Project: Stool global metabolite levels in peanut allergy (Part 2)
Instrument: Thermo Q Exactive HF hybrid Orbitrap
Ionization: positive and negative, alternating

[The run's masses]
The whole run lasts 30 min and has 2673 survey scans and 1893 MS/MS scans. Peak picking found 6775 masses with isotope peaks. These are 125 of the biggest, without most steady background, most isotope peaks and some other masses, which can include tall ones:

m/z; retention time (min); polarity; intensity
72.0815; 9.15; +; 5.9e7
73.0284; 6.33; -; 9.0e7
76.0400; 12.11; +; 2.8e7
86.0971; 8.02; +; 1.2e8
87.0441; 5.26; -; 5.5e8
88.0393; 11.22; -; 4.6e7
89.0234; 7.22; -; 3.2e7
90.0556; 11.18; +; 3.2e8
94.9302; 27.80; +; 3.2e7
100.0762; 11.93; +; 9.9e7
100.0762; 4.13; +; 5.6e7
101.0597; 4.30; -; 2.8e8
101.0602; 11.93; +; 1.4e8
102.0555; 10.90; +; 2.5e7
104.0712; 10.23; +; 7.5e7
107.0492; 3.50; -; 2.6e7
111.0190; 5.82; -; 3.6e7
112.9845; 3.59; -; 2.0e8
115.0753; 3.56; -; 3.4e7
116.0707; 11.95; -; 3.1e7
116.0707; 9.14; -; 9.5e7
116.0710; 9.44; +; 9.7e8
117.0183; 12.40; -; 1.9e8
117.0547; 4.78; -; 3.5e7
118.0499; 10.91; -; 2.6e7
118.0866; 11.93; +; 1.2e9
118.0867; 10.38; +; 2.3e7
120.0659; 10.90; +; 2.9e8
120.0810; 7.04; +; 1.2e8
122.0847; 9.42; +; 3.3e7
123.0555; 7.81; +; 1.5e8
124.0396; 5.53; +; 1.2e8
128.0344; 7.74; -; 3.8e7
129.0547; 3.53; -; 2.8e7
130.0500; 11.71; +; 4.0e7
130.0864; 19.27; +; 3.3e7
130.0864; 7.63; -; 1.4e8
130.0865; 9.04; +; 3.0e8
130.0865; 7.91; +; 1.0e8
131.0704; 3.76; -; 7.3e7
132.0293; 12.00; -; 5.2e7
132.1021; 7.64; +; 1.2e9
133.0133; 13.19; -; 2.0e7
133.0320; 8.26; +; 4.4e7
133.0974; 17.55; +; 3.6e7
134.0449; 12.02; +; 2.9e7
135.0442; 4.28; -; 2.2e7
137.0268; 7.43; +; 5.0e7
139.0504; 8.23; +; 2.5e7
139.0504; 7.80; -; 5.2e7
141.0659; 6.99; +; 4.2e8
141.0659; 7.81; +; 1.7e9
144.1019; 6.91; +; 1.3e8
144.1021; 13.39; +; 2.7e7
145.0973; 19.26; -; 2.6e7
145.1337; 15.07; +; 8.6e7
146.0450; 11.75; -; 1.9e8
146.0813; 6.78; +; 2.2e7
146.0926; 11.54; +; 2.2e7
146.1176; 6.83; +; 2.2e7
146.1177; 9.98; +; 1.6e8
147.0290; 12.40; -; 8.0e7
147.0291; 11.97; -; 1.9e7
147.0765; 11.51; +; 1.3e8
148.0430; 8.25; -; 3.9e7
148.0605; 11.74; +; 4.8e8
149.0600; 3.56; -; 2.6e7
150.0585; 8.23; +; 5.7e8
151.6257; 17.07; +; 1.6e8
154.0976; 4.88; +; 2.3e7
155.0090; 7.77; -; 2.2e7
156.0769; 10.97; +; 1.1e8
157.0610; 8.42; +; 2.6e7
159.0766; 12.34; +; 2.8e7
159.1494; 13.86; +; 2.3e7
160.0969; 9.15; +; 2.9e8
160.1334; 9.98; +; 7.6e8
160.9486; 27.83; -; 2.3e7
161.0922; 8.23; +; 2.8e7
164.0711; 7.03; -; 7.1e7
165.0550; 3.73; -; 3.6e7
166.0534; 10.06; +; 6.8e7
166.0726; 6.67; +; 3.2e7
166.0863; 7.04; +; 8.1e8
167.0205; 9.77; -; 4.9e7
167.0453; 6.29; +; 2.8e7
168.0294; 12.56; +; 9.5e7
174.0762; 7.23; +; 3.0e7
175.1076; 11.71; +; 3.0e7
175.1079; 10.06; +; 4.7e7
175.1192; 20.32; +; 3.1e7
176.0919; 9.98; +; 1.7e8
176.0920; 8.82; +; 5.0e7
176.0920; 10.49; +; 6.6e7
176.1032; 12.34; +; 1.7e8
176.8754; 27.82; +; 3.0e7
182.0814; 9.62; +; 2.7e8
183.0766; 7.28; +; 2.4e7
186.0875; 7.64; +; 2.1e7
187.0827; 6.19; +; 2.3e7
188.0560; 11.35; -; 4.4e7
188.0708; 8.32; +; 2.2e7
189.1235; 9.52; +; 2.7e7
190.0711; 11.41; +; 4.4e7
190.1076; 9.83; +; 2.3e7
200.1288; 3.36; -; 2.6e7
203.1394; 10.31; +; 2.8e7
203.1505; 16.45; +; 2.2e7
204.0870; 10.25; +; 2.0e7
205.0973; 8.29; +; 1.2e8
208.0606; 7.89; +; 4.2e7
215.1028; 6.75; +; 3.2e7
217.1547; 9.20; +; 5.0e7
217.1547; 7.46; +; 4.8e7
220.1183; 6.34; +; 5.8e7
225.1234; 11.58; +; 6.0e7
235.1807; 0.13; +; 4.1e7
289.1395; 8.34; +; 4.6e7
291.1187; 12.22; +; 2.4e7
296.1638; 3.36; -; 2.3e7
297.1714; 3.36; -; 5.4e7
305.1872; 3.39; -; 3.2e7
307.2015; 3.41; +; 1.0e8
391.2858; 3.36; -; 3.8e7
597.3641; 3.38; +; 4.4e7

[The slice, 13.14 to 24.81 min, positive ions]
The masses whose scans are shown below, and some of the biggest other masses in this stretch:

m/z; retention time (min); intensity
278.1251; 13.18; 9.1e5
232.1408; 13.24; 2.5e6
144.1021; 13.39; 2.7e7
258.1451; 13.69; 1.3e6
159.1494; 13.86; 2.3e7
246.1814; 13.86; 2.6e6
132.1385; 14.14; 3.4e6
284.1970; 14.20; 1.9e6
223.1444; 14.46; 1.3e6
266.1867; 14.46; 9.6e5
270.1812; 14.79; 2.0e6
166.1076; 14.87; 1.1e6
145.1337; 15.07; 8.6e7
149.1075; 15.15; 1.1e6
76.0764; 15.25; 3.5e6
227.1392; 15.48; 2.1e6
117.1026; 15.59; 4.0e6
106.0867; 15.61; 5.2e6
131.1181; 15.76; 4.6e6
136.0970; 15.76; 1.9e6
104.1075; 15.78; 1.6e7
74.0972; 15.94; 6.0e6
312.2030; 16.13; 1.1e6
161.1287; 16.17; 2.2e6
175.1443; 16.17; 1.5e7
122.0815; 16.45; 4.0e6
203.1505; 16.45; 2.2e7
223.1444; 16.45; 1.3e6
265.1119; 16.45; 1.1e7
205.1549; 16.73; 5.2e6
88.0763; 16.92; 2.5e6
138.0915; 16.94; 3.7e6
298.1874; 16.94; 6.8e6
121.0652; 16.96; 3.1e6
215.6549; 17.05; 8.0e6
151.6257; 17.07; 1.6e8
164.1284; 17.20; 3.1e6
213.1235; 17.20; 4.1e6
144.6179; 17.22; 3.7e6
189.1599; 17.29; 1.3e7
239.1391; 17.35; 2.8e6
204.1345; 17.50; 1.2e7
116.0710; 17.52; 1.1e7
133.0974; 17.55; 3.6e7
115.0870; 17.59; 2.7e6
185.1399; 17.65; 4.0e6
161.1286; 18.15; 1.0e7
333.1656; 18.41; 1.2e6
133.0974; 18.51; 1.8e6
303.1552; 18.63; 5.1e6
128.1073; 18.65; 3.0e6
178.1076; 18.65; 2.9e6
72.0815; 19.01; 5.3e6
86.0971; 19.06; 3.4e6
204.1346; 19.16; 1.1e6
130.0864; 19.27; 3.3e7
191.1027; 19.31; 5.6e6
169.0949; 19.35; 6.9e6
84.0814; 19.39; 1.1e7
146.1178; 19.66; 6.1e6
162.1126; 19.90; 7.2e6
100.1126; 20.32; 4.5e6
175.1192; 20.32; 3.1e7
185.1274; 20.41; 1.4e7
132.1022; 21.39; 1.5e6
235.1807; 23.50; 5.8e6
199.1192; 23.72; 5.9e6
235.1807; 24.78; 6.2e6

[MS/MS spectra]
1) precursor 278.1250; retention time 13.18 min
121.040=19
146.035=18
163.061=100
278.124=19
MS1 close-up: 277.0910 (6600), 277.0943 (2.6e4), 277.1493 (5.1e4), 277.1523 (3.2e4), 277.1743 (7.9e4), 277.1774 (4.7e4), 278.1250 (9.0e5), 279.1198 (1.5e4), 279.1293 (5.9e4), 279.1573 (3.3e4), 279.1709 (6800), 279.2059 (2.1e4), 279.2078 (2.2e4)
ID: Likely Queuine, Nc1nc2[nH]cc(CNC3C=CC(O)C3O)c2c(=O)[nH]1 (C12H15N5O3, [M+H]+). (p = 0.83). Likely class: Pyrrolopyrimidines.
Peak assignments:
- 121.040 C6H5N2O+
- 146.035 C7H4N3O+
- 163.061 C7H7N4O+ from *Cc1c[nH]c2nc(N)[nH]c(=O)c12
- 278.124 C12H16N5O3+ precursor
Candidates for C12H15N5O3 [M+H]+, with the chance of each:
- Queuine, Nc1nc2[nH]cc(CNC3C=CC(O)C3O)c2c(=O)[nH]1 83%
- something else 17%

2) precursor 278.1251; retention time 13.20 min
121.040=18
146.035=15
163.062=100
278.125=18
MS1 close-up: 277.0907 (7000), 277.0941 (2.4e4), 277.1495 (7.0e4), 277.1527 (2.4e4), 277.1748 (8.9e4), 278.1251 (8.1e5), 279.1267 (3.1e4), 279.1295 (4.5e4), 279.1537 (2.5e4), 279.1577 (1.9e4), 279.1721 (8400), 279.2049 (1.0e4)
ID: Likely Queuine, Nc1nc2[nH]cc(CNC3C=CC(O)C3O)c2c(=O)[nH]1 (C12H15N5O3, [M+H]+). (p = 0.83).
Peak assignments:
- 121.040 C6H5N2O+
- 146.035 C7H4N3O+
- 163.062 C7H7N4O+ from *Cc1c[nH]c2nc(N)[nH]c(=O)c12
- 278.125 C12H16N5O3+ precursor
Candidates for C12H15N5O3 [M+H]+, with the chance of each:
- Queuine, Nc1nc2[nH]cc(CNC3C=CC(O)C3O)c2c(=O)[nH]1 83%
- something else 17%

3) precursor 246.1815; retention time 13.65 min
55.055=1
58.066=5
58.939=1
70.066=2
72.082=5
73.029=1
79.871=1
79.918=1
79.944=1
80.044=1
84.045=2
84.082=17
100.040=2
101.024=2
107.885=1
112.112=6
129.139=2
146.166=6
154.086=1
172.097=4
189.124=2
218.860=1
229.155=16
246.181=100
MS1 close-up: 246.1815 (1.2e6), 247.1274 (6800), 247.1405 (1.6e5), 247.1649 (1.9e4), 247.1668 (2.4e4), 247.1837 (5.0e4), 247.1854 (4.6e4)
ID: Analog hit: N8-Acetylspermidine | CC(=O)NCCCCNCCCN | [M+H]+ | delta +58.0055 | +C2H2O2. (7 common, 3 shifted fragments) That gives C11H23N3O3 ([M+H]+). The formula is firmer than the structure.
Peak assignments:
- 55.055 C4H7+
- 58.066 C3H8N+
- 70.066 C4H8N+
- 72.082 C4H10N+
- 84.082 C5H10N+
- 112.112 C7H14N+
- 129.139 C7H17N2+
- 172.097 C8H14NO3+
- 189.124 C8H17N2O3+
- 229.155 C11H21N2O3+
- 246.181 C11H24N3O3+ precursor

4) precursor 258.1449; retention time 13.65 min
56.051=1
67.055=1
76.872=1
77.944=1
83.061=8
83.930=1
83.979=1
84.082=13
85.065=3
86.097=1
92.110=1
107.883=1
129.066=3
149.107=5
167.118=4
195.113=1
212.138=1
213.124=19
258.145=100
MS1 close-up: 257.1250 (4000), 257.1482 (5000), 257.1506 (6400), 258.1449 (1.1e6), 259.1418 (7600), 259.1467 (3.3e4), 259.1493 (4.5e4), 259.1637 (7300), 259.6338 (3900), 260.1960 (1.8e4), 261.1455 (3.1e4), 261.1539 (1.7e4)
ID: Tentative composition C11H20N3O4+. (p = 0.59).
Peak assignments:
- 56.051 C3H6N+
- 67.055 C5H7+
- 83.061 C4H7N2+
- 84.082 C5H10N+
- 85.065 C5H9O+
- 86.097 C5H12N+
- 129.066 C5H9N2O2+
- 149.107 C9H13N2+
- 167.118 C9H15N2O+
- 195.113 C10H15N2O2+
- 212.138 C10H18N3O2+
- 213.124 C10H17N2O3+
- 258.145 C11H20N3O4+ precursor
Candidates for C11H21N3O5 [M+H-H2O]+, with the chance of each:
- NC(CCCCNC(=O)CCC(N)C(=O)O)C(=O)O 15%
- something else 85%

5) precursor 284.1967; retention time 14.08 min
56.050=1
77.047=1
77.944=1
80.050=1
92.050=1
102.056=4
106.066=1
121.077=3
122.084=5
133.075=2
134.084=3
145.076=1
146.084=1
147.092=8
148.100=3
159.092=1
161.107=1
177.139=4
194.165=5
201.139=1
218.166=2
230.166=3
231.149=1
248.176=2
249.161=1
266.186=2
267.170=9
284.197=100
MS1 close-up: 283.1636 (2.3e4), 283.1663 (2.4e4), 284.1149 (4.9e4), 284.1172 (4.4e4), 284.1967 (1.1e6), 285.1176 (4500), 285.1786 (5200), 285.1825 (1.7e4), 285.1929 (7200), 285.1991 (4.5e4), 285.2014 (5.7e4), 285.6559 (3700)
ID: Tentative composition C14H26N3O3+. (p = 0.66).
Peak assignments:
- 56.050 C3H6N+
- 80.050 C5H6N+
- 92.050 C6H6N+
- 102.056 C4H8NO2+
- 106.066 C7H8N+
- 121.077 C7H9N2+
- 122.084 C7H10N2+•
- 133.075 C8H9N2+
- 134.084 C8H10N2+•
- 145.076 C9H9N2+
- 147.092 C9H11N2+
- 148.100 C9H12N2+•
- 177.139 C11H17N2+
- 194.165 C11H20N3+
- 201.139 C13H17N2+
- 218.166 C13H20N3+
- 230.166 C14H20N3+
- 231.149 C14H19N2O+
- 248.176 C14H22N3O+
- 249.161 C14H21N2O2+
- 266.186 C14H24N3O2+
- 267.170 C14H23N2O3+
- 284.197 C14H26N3O3+ precursor

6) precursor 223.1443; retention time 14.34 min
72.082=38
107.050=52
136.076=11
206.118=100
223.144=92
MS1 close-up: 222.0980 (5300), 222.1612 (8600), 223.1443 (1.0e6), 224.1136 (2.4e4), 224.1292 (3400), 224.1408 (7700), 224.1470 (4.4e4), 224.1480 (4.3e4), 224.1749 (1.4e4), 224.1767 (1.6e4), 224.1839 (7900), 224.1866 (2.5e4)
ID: Ion formula C12H19N2O2+; adduct and structure open. (p = 1.00). Likely class: Benzene and substituted derivatives.
Peak assignments:
- 72.082 C4H10N+
- 107.050 C7H7O+
- 136.076 C8H10NO+
- 206.118 C12H16NO2+
- 223.144 C12H19N2O2+ precursor

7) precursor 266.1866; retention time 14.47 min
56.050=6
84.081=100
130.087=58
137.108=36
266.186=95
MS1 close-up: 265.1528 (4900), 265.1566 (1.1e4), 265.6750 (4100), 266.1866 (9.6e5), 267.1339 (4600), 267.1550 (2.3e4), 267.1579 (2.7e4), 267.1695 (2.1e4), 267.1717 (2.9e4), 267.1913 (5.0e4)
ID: Ion formula C14H24N3O2+; adduct and structure open. (p = 0.93). Likely class: Carboxylic acids and derivatives.
Peak assignments:
- 56.050 C3H6N+
- 84.081 C5H10N+
- 130.087 C6H12NO2+
- 137.108 C8H13N2+
- 266.186 C14H24N3O2+ precursor

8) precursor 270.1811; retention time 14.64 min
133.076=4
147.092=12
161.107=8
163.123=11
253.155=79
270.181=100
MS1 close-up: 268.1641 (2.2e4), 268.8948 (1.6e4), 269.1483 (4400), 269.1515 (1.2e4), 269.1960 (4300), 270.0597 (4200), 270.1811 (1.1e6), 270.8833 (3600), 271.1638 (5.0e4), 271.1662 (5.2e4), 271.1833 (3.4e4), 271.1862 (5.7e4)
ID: C13H24N3O3+ fits the precursor's mass; [M+H]+ of C13H23N3O3. Structure not assigned.
Peak assignments:
- 133.076 C8H9N2+
- 147.092 C9H11N2+
- 161.107 C10H13N2+
- 163.123 C10H15N2+
- 253.155 C13H21N2O3+
- 270.181 C13H24N3O3+ precursor

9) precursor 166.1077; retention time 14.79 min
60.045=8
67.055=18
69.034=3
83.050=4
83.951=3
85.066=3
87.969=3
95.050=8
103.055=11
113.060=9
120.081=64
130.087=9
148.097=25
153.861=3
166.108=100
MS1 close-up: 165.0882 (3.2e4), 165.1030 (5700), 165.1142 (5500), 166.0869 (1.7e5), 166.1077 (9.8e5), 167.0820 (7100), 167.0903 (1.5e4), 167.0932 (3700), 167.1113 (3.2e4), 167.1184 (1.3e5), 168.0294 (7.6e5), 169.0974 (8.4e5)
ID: Tentative composition C6H16NO4+. (p = 0.76).
Peak assignments:
- 60.045 C2H6NO+
- 67.055 C5H7+
- 69.034 C4H5O+
- 83.050 C5H7O+
- 85.066 C5H9O+
- 95.050 C6H7O+
- 113.060 C6H9O2+
- 130.087 C6H12NO2+
- 148.097 C6H14NO3+
- 166.108 C6H16NO4+ precursor

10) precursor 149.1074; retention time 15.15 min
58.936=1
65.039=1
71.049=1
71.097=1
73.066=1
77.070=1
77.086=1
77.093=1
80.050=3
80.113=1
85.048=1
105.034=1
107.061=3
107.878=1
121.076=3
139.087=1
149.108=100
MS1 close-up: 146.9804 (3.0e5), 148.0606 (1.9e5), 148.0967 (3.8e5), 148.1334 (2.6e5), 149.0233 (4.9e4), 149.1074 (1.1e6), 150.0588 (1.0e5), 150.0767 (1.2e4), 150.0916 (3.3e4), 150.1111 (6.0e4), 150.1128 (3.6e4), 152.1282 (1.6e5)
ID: Tentative composition C9H13N2+.

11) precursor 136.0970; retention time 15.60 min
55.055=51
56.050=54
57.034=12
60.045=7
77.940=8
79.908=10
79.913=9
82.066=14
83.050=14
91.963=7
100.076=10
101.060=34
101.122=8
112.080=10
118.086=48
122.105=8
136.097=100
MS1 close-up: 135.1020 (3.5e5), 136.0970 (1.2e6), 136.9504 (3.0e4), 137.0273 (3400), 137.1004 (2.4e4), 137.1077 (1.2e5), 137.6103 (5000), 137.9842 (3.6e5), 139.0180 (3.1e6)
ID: Likely formula C5H13NO3 ([M+H]+, ion C5H14NO3+). (p = 0.95).
Peak assignments:
- 55.055 C4H7+
- 56.050 C3H6N+
- 57.034 C3H5O+
- 60.045 C2H6NO+
- 82.066 C5H8N+
- 83.050 C5H7O+
- 100.076 C5H10NO+
- 101.060 C5H9O2+
- 118.086 C5H12NO2+
- 136.097 C5H14NO3+ precursor
Candidates for C5H13NO3 [M+H]+, with the chance of each:
- 4-aminopentane-1,2,3-triol, CC(N)C(O)C(O)CO 6%
- 1-aminopentane-2,3,4-triol, CC(O)C(O)C(O)CN 4%
- 3-aminopentane-1,2,4-triol, CC(O)C(N)C(O)CO 4%
- 2-aminopentane-1,3,4-triol, CC(O)C(O)C(N)CO 4%
- something else 82%

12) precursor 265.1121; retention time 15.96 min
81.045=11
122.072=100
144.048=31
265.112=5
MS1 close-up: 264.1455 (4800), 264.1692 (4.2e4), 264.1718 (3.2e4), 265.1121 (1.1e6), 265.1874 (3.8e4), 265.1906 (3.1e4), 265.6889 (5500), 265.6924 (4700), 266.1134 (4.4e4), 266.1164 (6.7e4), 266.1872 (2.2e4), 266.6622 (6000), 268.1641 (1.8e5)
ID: Ion formula C12H17N4OS+; adduct and structure open. (p = 1.00). Likely class: Diazines.
Peak assignments:
- 81.045 C4H5N2+
- 122.072 C6H8N3+
- 144.048 C6H10NOS+
- 265.112 C12H17N4OS+ precursor

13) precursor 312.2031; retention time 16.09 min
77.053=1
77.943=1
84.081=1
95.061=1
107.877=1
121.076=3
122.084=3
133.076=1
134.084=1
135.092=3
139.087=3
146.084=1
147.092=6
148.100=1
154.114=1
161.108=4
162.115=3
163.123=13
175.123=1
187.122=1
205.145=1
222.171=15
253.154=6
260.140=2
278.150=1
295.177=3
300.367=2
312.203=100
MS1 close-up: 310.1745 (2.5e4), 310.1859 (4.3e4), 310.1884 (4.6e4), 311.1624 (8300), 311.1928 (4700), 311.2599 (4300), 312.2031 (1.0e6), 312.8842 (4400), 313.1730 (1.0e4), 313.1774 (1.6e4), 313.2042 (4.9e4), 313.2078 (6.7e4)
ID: C14H26N5O3+ fits the precursor's mass; [M+H]+ of C14H25N5O3. Structure not assigned.
Peak assignments:
- 84.081 C5H10N+
- 95.061 C5H7N2+
- 121.076 C7H9N2+
- 122.084 C7H10N2+•
- 133.076 C8H9N2+
- 135.092 C8H11N2+
- 139.087 C7H11N2O+
- 147.092 C9H11N2+
- 161.108 C10H13N2+
- 162.115 C10H14N2+•
- 163.123 C10H15N2+
- 175.123 C11H15N2+
- 187.122 C12H15N2+
- 205.145 C11H17N4+
- 222.171 C11H20N5+
- 253.154 C13H21N2O3+
- 295.177 C14H23N4O3+
- 312.203 C14H26N5O3+ precursor

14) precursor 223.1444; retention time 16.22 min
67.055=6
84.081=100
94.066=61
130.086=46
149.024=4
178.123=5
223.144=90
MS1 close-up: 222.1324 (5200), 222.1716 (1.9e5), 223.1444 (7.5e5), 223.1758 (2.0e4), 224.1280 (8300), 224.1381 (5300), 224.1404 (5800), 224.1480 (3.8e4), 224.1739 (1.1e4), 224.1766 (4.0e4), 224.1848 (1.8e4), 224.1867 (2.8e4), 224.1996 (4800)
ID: Ion formula C12H19N2O2+; adduct and structure open. (p = 1.00). Likely class: Carboxylic acids and derivatives.
Peak assignments:
- 67.055 C5H7+
- 84.081 C5H10N+
- 94.066 C6H8N+
- 130.086 C6H12NO2+
- 178.123 C11H16NO+
- 223.144 C12H19N2O2+ precursor

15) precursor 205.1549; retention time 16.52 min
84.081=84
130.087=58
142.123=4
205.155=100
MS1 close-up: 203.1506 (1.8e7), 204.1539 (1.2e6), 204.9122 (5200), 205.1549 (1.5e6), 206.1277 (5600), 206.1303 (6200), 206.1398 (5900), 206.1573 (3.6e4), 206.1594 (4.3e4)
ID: Likely formula C9H20N2O3 ([M+H]+, ion C9H21N2O3+). (p = 0.98). Likely class: Carboxylic acids and derivatives.
Peak assignments:
- 84.081 C5H10N+
- 130.087 C6H12NO2+
- 142.123 C8H16NO+
- 205.155 C9H21N2O3+ precursor

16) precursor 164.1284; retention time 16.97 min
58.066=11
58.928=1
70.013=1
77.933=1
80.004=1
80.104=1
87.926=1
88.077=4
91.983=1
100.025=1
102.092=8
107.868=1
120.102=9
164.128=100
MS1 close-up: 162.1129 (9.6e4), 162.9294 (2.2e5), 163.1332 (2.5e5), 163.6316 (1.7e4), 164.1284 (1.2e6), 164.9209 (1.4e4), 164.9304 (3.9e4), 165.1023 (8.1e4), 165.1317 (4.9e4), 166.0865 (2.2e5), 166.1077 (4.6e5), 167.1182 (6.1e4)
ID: Likely tris(2-hydroxyethyl)-methylazanium, C[N+](CCO)(CCO)CCO (C7H18NO3, [M]+). (p = 0.74). Likely class: Organonitrogen compounds.
Peak assignments:
- 58.066 C3H8N+
- 88.077 C4H10NO+
- 102.092 C5H12NO+
- 120.102 C5H14NO2+
- 164.128 C7H18NO3+ precursor
Candidates for C7H18NO3 [M]+, with the chance of each:
- tris(2-hydroxyethyl)-methylazanium, C[N+](CCO)(CCO)CCO 74%
- something else 26%

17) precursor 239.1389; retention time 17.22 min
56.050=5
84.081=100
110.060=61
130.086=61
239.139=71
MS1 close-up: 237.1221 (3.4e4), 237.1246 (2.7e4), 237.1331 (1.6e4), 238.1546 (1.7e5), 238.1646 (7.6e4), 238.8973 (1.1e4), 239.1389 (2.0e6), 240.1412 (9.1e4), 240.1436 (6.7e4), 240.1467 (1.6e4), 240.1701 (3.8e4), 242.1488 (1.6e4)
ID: Likely formula C12H18N2O3 ([M+H]+, ion C12H19N2O3+). (p = 0.95).
Peak assignments:
- 56.050 C3H6N+
- 84.081 C5H10N+
- 110.060 C6H8NO+
- 130.086 C6H12NO2+
- 239.139 C12H19N2O3+ precursor
Candidates for C12H18N2O3 [M+H]+, with the chance of each:
- 2-amino-6-(2-methyl-4-oxopyridin-1-yl)hexanoic acid, Cc1cc(=O)ccn1CCCCC(N)C(=O)O 8%
- NC(CCCCNc1ccc(O)cc1)C(=O)O (in silico) 3%
- something else 89%

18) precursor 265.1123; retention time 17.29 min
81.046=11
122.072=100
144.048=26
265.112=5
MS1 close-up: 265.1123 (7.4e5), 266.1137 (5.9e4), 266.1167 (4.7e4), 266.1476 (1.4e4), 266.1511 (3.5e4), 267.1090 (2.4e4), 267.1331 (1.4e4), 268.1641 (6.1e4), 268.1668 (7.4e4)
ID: Ion formula C12H17N4OS+; adduct and structure open. (p = 1.00). Likely class: Diazines.
Peak assignments:
- 81.046 C4H5N2+
- 122.072 C6H8N3+
- 144.048 C6H10NOS+
- 265.112 C12H17N4OS+ precursor

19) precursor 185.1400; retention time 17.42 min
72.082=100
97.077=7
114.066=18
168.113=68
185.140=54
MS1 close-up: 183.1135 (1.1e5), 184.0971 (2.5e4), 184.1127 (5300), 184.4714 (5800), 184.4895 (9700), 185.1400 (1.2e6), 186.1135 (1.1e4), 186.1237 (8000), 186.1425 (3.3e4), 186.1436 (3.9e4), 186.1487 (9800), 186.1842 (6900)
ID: Likely formula C8H16N4O ([M+H]+, ion C8H17N4O+). (p = 0.93).
Peak assignments:
- 72.082 C4H10N+
- 97.077 C5H9N2+
- 114.066 C4H8N3O+
- 168.113 C8H14N3O+
- 185.140 C8H17N4O+ precursor

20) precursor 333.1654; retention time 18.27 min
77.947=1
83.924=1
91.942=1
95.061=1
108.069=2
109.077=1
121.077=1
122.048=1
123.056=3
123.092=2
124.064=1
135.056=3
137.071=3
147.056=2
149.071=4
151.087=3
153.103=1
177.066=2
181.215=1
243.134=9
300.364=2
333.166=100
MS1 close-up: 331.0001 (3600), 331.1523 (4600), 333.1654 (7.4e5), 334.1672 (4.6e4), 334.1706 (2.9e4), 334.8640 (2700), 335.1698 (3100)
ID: Candidate ion formulas, none certain: C14H25N2O7+ 0.29. By mass alone: 153.103 C8H13N2O+, 123.092 C7H11N2+, 109.077 C6H9N2+, 95.061 C5H7N2+.

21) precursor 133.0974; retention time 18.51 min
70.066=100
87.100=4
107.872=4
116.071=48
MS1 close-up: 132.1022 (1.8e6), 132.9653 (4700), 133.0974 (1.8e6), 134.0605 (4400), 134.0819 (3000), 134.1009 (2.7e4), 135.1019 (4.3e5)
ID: Likely formula C5H12N2O2 ([M+H]+, ion C5H13N2O2+). (p = 0.98). Likely class: Carboxylic acids and derivatives.
Peak assignments:
- 70.066 C4H8N+
- 116.071 C5H10NO2+
Candidates for C5H12N2O2 [M+H]+, with the chance of each:
- Ornithine, NCCCC(N)C(=O)O 41%
- something else 59%

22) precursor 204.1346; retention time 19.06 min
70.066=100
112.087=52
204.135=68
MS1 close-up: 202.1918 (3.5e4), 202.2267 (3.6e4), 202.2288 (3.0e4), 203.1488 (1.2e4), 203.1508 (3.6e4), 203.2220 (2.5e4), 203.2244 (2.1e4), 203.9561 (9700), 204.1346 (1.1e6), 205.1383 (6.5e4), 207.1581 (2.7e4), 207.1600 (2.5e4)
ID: Tentative composition C8H18N3O3+. The call may need more than this one scan. (p = 0.77).
Peak assignments:
- 70.066 C4H8N+
- 112.087 C5H10N3+
- 204.135 C8H18N3O3+ precursor

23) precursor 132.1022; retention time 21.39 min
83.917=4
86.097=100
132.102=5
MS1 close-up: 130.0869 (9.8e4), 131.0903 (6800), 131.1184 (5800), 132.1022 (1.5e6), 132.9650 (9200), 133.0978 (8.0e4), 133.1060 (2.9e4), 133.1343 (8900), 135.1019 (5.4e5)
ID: Likely formula C6H13NO2 ([M+H]+, ion C6H14NO2+). (p = 0.96). Likely class: Carboxylic acids and derivatives.
Peak assignments:
- 86.097 C5H12N+
- 132.102 C6H14NO2+ precursor
Candidates for C6H13NO2 [M+H]+, with the chance of each:
- Leucine, CC(C)CC(N)C(=O)O 30%
- Norleucine, CCCCC(N)C(=O)O 12%
- something else 58%

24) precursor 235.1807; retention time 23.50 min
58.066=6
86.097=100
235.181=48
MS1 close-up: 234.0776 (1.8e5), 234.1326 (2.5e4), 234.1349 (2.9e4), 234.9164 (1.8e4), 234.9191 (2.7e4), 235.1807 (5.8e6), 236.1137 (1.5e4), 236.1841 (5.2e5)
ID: Likely formula C14H22N2O ([M+H]+, ion C14H23N2O+). (p = 0.99).
Peak assignments:
- 58.066 C3H8N+
- 86.097 C5H12N+
- 235.181 C14H23N2O+ precursor

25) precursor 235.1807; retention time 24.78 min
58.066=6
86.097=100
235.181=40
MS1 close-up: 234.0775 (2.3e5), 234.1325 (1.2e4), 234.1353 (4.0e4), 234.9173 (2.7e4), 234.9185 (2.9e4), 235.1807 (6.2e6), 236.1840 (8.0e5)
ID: Likely formula C14H22N2O ([M+H]+, ion C14H23N2O+). (p = 0.99).
Peak assignments:
- 58.066 C3H8N+
- 86.097 C5H12N+
- 235.181 C14H23N2O+ precursor

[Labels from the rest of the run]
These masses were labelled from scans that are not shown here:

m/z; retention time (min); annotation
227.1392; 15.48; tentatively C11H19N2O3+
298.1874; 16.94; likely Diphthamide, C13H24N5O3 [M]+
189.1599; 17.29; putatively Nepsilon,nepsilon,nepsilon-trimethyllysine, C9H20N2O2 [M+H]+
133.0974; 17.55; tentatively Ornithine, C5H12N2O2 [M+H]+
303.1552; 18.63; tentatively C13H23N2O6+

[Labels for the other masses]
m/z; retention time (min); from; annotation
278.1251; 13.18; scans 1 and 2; likely Queuine, C12H15N5O3 [M+H]+
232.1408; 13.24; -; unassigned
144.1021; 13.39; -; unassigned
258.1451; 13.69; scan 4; tentatively C11H20N3O4+
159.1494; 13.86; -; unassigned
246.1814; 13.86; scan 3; probably C11H23N3O3 [M+H]+
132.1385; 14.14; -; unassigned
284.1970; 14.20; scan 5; tentatively C14H26N3O3+
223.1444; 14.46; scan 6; C12H19N2O2+
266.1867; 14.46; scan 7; C14H24N3O2+
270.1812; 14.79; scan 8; probably C13H23N3O3 [M+H]+
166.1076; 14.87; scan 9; tentatively C6H16NO4+
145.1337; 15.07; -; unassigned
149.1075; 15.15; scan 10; tentatively C9H13N2+
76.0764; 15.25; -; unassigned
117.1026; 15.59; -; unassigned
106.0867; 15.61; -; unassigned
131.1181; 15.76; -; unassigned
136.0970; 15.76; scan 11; probably C5H13NO3 [M+H]+
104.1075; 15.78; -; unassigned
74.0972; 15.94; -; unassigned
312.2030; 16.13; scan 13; probably C14H25N5O3 [M+H]+
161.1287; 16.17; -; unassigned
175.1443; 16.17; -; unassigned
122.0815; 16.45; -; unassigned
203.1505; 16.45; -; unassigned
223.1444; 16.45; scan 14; C12H19N2O2+
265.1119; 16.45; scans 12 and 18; C12H17N4OS+
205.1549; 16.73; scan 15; probably C9H20N2O3 [M+H]+
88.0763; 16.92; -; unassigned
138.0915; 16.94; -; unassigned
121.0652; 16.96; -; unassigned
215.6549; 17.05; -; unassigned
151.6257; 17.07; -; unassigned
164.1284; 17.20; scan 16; likely tris(2-hydroxyethyl)-methylazanium, C7H18NO3 [M]+, usually a lab contaminant
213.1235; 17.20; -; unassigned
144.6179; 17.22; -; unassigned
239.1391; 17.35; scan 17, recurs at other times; probably C12H18N2O3 [M+H]+ (perhaps background, or a peak's tail)
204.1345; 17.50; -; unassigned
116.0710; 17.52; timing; probably [M+H-NH3]+ of the molecule that gives 133.0974 (tentatively Ornithine)
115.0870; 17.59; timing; probably [M+H-H2O]+ of the molecule that gives 133.0974 (tentatively Ornithine)
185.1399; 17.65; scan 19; probably C8H16N4O [M+H]+
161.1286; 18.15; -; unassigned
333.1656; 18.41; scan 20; unassigned
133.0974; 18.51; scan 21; probably C5H12N2O2 [M+H]+
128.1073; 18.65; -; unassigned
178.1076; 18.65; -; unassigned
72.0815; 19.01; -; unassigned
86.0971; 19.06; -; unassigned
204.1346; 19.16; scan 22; tentatively C8H18N3O3+
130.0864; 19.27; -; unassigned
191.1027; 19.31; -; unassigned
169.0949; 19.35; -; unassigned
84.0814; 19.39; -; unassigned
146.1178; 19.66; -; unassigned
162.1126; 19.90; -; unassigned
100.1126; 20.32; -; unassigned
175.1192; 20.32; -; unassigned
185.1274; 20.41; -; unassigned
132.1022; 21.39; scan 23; probably C6H13NO2 [M+H]+
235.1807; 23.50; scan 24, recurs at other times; probably C14H22N2O [M+H]+ (perhaps background, or a peak's tail)
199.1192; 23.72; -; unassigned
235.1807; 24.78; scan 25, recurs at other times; probably C14H22N2O [M+H]+ (perhaps background, or a peak's tail)

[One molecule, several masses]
- At 17.55 min, 3 masses probably come from one molecule, tentatively Ornithine (C5H12N2O2): 133.0974 [M+H]+, 115.0870 [M+H-H2O]+ and 116.0710 [M+H-NH3]+.